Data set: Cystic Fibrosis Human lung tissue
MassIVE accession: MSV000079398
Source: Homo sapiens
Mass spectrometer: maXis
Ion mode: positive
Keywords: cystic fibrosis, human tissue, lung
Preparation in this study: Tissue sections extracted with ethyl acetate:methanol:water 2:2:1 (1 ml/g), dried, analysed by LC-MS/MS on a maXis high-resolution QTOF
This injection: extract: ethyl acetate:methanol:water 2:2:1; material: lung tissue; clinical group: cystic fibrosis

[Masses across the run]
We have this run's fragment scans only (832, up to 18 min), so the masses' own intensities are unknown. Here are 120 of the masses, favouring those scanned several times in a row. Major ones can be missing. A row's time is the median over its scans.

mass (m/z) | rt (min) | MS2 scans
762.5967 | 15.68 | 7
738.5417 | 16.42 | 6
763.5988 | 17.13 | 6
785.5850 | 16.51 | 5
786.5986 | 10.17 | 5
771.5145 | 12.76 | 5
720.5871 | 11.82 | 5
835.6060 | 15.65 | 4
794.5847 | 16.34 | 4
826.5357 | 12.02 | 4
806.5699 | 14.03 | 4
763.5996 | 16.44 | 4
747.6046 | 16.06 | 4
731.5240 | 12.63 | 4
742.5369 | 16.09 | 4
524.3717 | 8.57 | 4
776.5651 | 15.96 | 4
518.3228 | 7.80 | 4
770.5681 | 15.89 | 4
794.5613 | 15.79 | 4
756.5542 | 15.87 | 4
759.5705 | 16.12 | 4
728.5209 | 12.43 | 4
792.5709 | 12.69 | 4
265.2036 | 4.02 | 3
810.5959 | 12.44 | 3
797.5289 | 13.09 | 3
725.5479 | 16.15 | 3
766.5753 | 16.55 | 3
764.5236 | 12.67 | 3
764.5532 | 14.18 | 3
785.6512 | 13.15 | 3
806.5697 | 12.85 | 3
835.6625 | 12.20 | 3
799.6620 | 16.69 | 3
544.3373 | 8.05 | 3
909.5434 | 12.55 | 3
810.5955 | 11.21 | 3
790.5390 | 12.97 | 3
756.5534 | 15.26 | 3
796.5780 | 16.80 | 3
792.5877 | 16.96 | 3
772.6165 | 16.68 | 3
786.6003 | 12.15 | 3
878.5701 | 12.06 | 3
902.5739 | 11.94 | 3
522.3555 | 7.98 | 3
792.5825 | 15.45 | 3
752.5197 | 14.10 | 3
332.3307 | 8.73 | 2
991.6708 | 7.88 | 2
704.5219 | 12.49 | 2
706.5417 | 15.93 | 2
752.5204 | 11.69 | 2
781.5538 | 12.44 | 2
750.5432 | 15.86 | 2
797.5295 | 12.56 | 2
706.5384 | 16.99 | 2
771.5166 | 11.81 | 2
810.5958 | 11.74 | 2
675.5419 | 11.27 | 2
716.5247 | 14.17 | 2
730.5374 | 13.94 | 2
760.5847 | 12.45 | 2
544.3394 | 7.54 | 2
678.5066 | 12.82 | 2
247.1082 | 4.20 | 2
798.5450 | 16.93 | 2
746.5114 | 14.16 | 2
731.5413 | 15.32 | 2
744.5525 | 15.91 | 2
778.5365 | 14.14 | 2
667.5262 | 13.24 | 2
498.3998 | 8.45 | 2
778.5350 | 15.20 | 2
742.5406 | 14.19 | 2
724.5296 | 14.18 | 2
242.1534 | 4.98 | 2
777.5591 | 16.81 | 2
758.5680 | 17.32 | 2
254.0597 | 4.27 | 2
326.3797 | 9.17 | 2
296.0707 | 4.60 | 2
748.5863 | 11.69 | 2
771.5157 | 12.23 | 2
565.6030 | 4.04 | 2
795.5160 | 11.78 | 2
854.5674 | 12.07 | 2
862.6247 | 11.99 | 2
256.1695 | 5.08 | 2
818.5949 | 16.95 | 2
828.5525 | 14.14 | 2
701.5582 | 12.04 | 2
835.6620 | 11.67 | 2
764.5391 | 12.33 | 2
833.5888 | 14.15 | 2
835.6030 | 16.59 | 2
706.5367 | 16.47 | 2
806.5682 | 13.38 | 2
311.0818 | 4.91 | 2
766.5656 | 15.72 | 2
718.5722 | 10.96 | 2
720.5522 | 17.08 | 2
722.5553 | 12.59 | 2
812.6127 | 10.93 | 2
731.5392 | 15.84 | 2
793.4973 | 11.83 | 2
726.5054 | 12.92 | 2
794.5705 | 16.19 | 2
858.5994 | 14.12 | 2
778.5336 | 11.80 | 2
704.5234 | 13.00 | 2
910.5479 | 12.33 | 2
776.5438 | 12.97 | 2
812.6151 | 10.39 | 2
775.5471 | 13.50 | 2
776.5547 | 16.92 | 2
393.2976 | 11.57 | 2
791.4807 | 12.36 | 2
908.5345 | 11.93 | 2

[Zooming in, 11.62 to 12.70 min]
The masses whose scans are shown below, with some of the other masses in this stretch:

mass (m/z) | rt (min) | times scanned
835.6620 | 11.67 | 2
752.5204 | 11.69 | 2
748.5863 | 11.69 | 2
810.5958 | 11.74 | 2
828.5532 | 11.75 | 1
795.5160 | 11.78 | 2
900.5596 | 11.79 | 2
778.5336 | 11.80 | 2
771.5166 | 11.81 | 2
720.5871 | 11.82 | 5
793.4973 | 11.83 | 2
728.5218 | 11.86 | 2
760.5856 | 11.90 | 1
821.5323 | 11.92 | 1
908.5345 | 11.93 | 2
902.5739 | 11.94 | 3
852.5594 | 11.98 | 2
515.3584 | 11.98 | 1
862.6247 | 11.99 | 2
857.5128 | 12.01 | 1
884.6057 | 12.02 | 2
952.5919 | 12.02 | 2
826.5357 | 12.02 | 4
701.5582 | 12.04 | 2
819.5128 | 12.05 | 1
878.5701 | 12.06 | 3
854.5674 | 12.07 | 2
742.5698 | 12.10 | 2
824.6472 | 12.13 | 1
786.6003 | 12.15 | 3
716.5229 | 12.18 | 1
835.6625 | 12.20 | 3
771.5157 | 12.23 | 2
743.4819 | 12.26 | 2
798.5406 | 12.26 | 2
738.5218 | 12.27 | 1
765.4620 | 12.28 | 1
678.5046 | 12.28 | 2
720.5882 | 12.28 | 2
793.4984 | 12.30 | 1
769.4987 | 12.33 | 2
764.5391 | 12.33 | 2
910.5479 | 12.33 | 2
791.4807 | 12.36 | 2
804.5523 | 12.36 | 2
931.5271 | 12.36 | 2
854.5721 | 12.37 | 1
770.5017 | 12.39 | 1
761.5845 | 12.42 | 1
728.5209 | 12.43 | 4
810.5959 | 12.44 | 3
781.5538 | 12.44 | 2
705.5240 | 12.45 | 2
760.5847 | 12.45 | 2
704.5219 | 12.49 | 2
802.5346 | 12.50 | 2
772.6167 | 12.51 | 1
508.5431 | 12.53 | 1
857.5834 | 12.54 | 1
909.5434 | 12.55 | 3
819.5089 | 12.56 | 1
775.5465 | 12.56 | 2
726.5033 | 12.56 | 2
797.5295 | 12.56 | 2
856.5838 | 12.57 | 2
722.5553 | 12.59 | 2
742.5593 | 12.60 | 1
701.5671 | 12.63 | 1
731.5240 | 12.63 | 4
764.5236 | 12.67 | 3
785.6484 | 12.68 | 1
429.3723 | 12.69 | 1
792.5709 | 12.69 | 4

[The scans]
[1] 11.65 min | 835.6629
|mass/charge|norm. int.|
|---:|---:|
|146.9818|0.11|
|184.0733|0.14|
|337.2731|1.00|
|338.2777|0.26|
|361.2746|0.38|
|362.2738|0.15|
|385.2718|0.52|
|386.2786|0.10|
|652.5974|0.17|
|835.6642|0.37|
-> Tentatively the lipid SM 42:2;O2 (C47H93N2O6P, [M+Na]+). This ion alone may not settle the call. Estimated probability 0.63.

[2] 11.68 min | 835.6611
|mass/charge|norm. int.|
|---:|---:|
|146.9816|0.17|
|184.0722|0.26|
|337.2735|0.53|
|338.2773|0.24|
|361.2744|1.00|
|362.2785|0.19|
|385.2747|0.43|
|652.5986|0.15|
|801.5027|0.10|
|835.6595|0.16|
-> Tentatively the lipid SM 42:2;O2 (C47H93N2O6P, [M+Na]+). This ion alone may not settle the call. Estimated probability 0.65.

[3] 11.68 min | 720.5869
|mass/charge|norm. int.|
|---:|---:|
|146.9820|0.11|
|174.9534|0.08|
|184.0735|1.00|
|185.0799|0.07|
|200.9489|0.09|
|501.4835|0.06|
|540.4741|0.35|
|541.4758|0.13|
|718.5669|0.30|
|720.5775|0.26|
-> Probably PC O-32:0, C40H82NO7P, as [M+H]+. Estimated probability 0.73.

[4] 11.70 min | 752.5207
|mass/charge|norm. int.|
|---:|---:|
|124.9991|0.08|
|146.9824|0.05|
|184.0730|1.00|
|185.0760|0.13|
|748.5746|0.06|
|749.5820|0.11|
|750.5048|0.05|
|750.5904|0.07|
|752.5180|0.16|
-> [M+H]+ of PC 34:5, C42H74NO8P. A better scan would help confirm this. Estimated probability 0.93.

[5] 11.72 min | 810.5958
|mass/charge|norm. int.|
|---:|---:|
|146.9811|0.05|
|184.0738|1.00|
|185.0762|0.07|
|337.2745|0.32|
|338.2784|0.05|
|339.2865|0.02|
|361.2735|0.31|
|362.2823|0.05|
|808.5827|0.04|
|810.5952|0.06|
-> Ion C46H85NO8P+, likely [M+H]+ of C46H84NO8P; structure open. Estimated probability 0.85. Class: Glycerophospholipids. A better scan would help confirm this.

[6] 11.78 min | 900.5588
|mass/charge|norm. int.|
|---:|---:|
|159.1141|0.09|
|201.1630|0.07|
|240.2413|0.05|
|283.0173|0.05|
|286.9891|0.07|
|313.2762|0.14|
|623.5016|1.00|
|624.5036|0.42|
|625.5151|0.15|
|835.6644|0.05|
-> Best ion formula, uncertain: C47H83NO13P+. Estimated probability 0.81.

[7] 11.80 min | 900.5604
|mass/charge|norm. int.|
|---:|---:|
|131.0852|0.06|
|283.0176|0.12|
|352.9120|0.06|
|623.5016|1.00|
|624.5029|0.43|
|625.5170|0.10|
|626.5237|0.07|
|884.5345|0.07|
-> Best ion formula, uncertain: C47H83NO13P+. Estimated probability 0.81.

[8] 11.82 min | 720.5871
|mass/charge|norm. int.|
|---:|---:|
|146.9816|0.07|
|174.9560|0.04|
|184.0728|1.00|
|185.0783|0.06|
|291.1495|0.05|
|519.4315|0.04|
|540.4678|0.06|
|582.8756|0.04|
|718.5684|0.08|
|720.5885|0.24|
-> Probably PC O-32:0, C40H82NO7P, as [M+H]+. Estimated probability 0.73.

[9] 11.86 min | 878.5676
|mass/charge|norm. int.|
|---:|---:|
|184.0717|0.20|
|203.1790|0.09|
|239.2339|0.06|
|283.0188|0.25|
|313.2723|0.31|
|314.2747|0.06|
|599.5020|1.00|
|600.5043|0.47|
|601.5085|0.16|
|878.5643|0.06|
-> Best ion formula, uncertain: C45H85NO13P+. A better scan would help confirm this. Estimated probability 0.72.

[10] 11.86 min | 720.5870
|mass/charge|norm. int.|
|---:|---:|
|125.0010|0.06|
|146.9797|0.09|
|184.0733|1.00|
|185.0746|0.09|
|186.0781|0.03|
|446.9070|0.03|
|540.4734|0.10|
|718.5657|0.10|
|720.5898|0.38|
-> Probably PC O-32:0, C40H82NO7P, as [M+H]+. Estimated probability 0.74.

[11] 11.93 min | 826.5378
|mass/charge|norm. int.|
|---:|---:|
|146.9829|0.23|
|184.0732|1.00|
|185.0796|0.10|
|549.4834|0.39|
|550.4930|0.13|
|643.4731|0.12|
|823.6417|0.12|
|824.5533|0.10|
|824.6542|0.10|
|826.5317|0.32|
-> Best ion formula, uncertain: C46H78NNaO8P+. This ion alone may not settle the call. Estimated probability 0.89.

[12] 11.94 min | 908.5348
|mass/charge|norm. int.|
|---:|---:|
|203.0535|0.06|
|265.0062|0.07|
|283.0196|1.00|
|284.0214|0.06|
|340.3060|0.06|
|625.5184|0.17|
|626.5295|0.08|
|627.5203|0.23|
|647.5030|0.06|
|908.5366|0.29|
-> Tentatively the lipid PI 38:5 (C47H81O13P, [M+Na]+). What was isolated is the M+1 isotope of that ion. Estimated probability 0.67.

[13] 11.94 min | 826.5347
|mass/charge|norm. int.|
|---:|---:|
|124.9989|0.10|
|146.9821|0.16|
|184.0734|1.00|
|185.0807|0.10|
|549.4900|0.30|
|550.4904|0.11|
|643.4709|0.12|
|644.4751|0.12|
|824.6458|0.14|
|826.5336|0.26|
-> Best ion formula, uncertain: C46H78NNaO8P+. This ion alone may not settle the call. Estimated probability 0.83.

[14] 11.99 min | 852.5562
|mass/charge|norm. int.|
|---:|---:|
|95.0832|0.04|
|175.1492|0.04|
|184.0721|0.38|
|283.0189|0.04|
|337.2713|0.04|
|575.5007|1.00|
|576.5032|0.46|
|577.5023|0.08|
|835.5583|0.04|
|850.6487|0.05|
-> [M+NH4]+ of PI 34:2, C43H79O13P (rule-based lipid annotation). Only the total of carbons and double bonds is known.

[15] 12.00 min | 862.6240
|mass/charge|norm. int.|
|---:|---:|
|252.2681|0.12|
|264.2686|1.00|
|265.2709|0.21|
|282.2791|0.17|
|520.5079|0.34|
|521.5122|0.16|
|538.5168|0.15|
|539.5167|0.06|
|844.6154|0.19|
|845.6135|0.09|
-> [M+H]+ of Hex2Cer 18:1;O2/16:0, C46H87NO13; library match, given at the level the spectrum supports. Double-bond positions are not determined.

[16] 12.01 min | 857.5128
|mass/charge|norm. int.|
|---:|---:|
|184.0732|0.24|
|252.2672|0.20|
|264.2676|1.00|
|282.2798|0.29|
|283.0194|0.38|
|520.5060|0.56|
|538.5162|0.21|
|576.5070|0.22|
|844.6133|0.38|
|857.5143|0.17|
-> Comes out with scan 14, and the two masses fit one molecule, C43H79O13P, as [M+NH4]+ there and [M+Na]+ here. So this ion is probably C43H79NaO13P+.

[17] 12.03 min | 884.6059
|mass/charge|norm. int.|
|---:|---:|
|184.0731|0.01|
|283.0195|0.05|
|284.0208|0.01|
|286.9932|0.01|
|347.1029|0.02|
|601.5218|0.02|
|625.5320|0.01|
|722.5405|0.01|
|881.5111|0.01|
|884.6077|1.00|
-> Comes out with scan 15, and the two masses fit one molecule, C46H87NO13, as [M+H]+ there and [M+Na]+ here. Probably Hex2Cer 34:1;O2, C46H87NO13, as [M+Na]+. A better scan would help confirm this. Estimated probability 0.72.

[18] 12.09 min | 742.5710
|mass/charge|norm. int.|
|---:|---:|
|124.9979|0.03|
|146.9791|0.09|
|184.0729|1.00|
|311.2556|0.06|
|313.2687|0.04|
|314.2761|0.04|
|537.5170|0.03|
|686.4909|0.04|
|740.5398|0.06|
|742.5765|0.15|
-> Ion C42H81NO7P+, likely [M+H]+ of C42H80NO7P; structure open. A better scan would help confirm this. Estimated probability 0.78.

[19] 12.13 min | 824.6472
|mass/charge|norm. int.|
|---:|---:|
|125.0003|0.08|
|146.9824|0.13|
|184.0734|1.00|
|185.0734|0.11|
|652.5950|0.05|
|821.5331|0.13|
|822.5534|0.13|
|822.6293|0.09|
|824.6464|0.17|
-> Probably PC O-40:4, C48H90NO7P, as [M+H]+. Estimated probability 0.89.

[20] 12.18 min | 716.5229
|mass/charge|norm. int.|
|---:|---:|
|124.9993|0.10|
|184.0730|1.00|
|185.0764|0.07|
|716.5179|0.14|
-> Ion C39H75NO8P+, likely [M+H]+ of C39H74NO8P; structure open. Estimated probability 0.88. Class: Glycerophospholipids.

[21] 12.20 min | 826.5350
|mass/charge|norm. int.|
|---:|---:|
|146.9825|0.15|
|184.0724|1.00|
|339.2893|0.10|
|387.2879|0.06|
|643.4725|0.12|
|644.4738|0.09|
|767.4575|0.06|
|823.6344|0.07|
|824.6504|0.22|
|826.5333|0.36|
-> Best ion formula, uncertain: C46H78NNaO8P+. This ion alone may not settle the call. Estimated probability 0.69.

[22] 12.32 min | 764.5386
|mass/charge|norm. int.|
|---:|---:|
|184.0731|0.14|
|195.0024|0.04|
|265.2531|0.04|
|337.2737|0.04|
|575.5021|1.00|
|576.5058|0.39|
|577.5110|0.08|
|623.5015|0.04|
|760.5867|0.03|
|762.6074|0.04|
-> Best ion formula, uncertain: C40H79NO10P+. Estimated probability 0.86.

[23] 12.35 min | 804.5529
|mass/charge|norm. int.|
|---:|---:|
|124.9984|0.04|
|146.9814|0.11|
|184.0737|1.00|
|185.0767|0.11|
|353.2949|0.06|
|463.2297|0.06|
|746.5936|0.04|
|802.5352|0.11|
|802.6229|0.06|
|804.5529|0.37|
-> Probably PC 38:7, C46H78NO8P, as [M+H]+. A better scan would help confirm this. Estimated probability 0.83.

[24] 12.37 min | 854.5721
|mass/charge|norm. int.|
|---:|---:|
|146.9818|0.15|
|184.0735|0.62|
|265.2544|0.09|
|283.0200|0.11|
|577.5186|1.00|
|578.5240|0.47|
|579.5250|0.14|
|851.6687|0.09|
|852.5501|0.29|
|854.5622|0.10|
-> Best ion formula, uncertain: C50H81NO8P+. Estimated probability 0.75. Class: Glycerophospholipids. A better scan would help confirm this.

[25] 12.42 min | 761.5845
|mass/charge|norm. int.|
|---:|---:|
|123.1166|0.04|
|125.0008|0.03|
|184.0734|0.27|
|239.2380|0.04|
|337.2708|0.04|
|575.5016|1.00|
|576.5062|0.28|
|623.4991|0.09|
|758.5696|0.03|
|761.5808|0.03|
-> Best ion formula, uncertain: C42H83NO8P+. What was isolated is the M+1 isotope of that ion. Estimated probability 0.72.

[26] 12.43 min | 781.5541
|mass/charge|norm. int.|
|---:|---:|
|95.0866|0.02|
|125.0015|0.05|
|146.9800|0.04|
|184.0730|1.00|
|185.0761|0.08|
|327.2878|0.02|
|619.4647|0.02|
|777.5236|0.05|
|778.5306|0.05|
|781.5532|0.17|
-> Probably PC 36:5, C44H78NO8P, as [M+H]+. What was isolated is the M+1 isotope of that ion. Estimated probability 0.82.

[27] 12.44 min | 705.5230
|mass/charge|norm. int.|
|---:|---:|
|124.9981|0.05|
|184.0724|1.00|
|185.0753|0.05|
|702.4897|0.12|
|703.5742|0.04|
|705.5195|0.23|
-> Tentatively the lipid PC 30:1 (C38H74NO8P, [M+H]+). What was isolated is the M+1 isotope of that ion. Estimated probability 0.55.

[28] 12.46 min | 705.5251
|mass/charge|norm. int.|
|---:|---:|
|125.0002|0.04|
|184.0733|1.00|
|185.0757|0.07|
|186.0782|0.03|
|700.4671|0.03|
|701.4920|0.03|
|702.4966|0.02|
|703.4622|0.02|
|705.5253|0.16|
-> Probably PC 30:1, C38H74NO8P, as [M+H]+. What was isolated is the M+1 isotope of that ion. Estimated probability 0.78.

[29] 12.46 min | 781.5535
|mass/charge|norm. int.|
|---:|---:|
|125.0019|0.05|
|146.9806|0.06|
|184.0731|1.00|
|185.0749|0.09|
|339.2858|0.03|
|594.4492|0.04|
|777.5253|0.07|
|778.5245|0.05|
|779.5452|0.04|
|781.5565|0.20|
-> Probably PC 36:5, C44H78NO8P, as [M+H]+. What was isolated is the M+1 isotope of that ion. Estimated probability 0.75.

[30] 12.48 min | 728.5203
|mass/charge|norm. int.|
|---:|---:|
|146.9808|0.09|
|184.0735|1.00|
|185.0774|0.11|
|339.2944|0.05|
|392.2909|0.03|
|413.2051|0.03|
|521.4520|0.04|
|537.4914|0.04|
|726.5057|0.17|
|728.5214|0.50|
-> Ion C40H75NO8P+, likely [M+H]+ of C40H74NO8P; structure open. Estimated probability 0.87. Class: Glycerophospholipids.

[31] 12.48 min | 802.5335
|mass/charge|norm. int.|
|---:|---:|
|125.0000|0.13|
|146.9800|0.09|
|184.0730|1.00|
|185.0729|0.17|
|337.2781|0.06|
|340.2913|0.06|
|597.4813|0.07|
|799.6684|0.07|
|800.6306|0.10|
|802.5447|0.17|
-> Best ion formula, uncertain: C44H78NNaO8P+. Estimated probability 0.87. Class: Glycerophospholipids.

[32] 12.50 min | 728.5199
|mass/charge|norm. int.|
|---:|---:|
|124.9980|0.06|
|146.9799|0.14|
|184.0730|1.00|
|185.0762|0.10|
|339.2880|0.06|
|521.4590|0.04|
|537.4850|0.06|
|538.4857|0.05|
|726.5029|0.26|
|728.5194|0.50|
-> Ion C40H75NO8P+, likely [M+H]+ of C40H74NO8P; structure open. Estimated probability 0.88.

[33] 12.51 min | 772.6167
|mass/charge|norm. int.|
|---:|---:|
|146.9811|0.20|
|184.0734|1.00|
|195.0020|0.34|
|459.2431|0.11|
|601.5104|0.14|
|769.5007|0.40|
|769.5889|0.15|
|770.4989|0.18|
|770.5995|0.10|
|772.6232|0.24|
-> Probably PC O-36:2, C44H86NO7P, as [M+H]+.

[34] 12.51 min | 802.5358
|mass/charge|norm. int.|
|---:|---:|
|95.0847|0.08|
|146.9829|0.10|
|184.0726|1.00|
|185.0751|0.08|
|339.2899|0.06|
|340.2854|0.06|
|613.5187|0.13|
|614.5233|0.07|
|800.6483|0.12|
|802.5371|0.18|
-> Ion C46H77NO8P+, likely [M+H]+ of C46H76NO8P; structure open. A better scan would help confirm this. Estimated probability 0.82.

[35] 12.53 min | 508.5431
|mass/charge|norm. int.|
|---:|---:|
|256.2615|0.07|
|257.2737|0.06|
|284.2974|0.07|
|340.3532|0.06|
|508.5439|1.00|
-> Ion C34H70NO+, likely [M+H]+ of C34H69NO; structure open. Estimated probability 0.81.
Candidates for C34H69NO [M+H]+, with the chance of each: N-octadecylhexadecanamide, CCCCCCCCCCCCCCCCCCNC(=O)CCCCCCCCCCCCCCC 0.47 | N-hexadecyloctadecanamide, CCCCCCCCCCCCCCCCCC(=O)NCCCCCCCCCCCCCCCC 0.09 | N-dodecyldocosanamide, CCCCCCCCCCCCCCCCCCCCCC(=O)NCCCCCCCCCCCC 0.07 | none of these 0.37

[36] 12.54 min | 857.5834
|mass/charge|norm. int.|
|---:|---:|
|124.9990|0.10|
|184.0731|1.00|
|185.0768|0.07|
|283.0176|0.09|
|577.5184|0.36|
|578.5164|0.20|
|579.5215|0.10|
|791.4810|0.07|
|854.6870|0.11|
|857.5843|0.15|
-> Probably PC 42:9, C50H82NO8P, as [M+H]+. What was isolated is the M+1 isotope of that ion. Estimated probability 0.71.

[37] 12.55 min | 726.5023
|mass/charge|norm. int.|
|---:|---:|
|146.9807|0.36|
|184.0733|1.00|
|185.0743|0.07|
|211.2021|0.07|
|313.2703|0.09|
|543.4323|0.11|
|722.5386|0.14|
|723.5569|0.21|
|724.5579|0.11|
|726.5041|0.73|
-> Tentatively the lipid PC 32:4 (C40H72NO8P, [M+H]+). A better scan would help confirm this. Estimated probability 0.64.

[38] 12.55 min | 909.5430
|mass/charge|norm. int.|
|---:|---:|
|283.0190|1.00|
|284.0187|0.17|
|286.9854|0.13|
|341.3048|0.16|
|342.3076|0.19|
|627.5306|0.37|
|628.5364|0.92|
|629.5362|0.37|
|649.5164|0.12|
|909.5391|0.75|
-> Tentatively the lipid PI 38:4 (C47H83O13P, [M+Na]+). Estimated probability 0.52.

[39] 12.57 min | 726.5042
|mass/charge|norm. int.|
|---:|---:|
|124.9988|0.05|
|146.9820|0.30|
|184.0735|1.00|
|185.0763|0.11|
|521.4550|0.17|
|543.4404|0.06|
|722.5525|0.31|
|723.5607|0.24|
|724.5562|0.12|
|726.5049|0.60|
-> Probably PC 32:4, C40H72NO8P, as [M+H]+. A better scan would help confirm this. Estimated probability 0.71.

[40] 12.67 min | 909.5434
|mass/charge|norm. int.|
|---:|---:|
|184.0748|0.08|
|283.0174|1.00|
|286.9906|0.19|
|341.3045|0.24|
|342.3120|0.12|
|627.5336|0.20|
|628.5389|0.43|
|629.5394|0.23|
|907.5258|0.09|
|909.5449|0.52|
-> Tentatively the lipid PI 38:4 (C47H83O13P, [M+Na]+). Estimated probability 0.52.

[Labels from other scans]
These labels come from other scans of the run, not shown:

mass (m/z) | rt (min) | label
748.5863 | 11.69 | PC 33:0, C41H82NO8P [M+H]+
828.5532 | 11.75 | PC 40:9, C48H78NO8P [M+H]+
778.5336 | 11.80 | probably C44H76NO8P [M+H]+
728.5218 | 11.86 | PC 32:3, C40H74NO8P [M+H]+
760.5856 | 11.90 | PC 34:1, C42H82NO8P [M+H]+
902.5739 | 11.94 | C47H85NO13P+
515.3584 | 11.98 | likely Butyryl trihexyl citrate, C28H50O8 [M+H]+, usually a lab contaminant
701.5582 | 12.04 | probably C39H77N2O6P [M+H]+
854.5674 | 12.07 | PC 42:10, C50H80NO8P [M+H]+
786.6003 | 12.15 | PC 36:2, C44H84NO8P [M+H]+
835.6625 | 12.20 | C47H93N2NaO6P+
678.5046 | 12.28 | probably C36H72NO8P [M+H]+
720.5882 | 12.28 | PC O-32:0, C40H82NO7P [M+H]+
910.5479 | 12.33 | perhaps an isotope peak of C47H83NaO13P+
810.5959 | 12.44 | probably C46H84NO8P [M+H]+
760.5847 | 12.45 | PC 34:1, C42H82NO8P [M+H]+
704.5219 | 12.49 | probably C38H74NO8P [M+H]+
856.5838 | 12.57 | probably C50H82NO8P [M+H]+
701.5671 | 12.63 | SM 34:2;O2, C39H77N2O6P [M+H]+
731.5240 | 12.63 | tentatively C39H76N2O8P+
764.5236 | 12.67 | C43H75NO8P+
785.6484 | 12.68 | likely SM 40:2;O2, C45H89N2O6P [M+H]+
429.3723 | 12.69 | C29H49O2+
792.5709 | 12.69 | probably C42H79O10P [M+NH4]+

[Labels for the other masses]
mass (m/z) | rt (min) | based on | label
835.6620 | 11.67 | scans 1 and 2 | tentatively SM 42:2;O2, C47H93N2O6P [M+Na]+
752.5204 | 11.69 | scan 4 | likely PC 34:5, C42H74NO8P [M+H]+
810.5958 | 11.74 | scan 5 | probably C46H84NO8P [M+H]+
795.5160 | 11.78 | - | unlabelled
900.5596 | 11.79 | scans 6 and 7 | tentatively C47H83NO13P+
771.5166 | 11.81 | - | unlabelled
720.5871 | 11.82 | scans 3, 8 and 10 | likely PC O-32:0, C40H82NO7P [M+H]+
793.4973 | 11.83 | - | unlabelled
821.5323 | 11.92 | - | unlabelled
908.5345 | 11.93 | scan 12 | perhaps an isotope peak of C47H81NaO13P+
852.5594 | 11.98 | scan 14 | PI 34:2, C43H79O13P [M+NH4]+
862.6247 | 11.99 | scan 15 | putatively Hex2Cer 18:1;O2/16:0, C46H87NO13 [M+H]+
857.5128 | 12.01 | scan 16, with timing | probably [M+Na]+ of the molecule that gives 852.5594 (PI 34:2)
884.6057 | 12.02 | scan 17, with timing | probably [M+Na]+ of the molecule that gives 862.6247 (putatively Hex2Cer 18:1;O2/16:0)
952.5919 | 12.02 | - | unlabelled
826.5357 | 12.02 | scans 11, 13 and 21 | tentatively C46H78NNaO8P+
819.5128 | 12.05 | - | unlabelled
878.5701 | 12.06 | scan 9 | tentatively C45H85NO13P+
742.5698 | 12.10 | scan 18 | probably C42H80NO7P [M+H]+
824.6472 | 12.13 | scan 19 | likely PC O-40:4, C48H90NO7P [M+H]+
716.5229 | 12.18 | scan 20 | probably C39H74NO8P [M+H]+
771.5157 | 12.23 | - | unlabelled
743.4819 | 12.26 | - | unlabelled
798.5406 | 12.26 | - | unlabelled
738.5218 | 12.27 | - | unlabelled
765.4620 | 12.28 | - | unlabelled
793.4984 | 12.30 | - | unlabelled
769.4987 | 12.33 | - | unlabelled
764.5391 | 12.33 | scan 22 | tentatively C40H79NO10P+
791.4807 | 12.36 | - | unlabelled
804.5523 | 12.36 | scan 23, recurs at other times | likely PC 38:7, C46H78NO8P [M+H]+ (perhaps background, or a peak's tail)
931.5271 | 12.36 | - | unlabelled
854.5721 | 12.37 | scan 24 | tentatively C50H81NO8P+
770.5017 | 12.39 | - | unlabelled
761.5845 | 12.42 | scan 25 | perhaps an isotope peak of C42H83NO8P+
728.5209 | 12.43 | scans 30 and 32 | probably C40H74NO8P [M+H]+
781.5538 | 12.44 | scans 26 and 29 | perhaps an isotope peak of C44H79NO8P+
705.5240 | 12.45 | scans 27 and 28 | perhaps an isotope peak of C38H75NO8P+
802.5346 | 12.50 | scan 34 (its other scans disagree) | probably C46H76NO8P [M+H]+
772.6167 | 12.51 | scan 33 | likely PC O-36:2, C44H86NO7P [M+H]+
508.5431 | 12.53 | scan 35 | probably C34H69NO [M+H]+
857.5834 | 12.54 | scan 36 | perhaps an isotope peak of C50H83NO8P+
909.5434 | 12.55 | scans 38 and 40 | tentatively PI 38:4, C47H83O13P [M+Na]+
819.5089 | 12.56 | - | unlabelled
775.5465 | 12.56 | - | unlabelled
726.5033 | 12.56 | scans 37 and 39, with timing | likely PC 32:4, C40H72NO8P [M+H]+, though it may just be [M+Na]+ of the molecule that gives 704.5219 (C38H74NO8P)
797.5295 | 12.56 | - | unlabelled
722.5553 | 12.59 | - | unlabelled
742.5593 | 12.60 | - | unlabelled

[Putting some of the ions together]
- At 11.98 min, 2 masses probably come from one molecule, PI 34:2 (C43H79O13P): 852.5594 [M+NH4]+ and 857.5128 [M+Na]+.
- At 11.99 min, 2 masses probably come from one molecule, putatively Hex2Cer 18:1;O2/16:0 (C46H87NO13): 862.6247 [M+H]+ and 884.6057 [M+Na]+.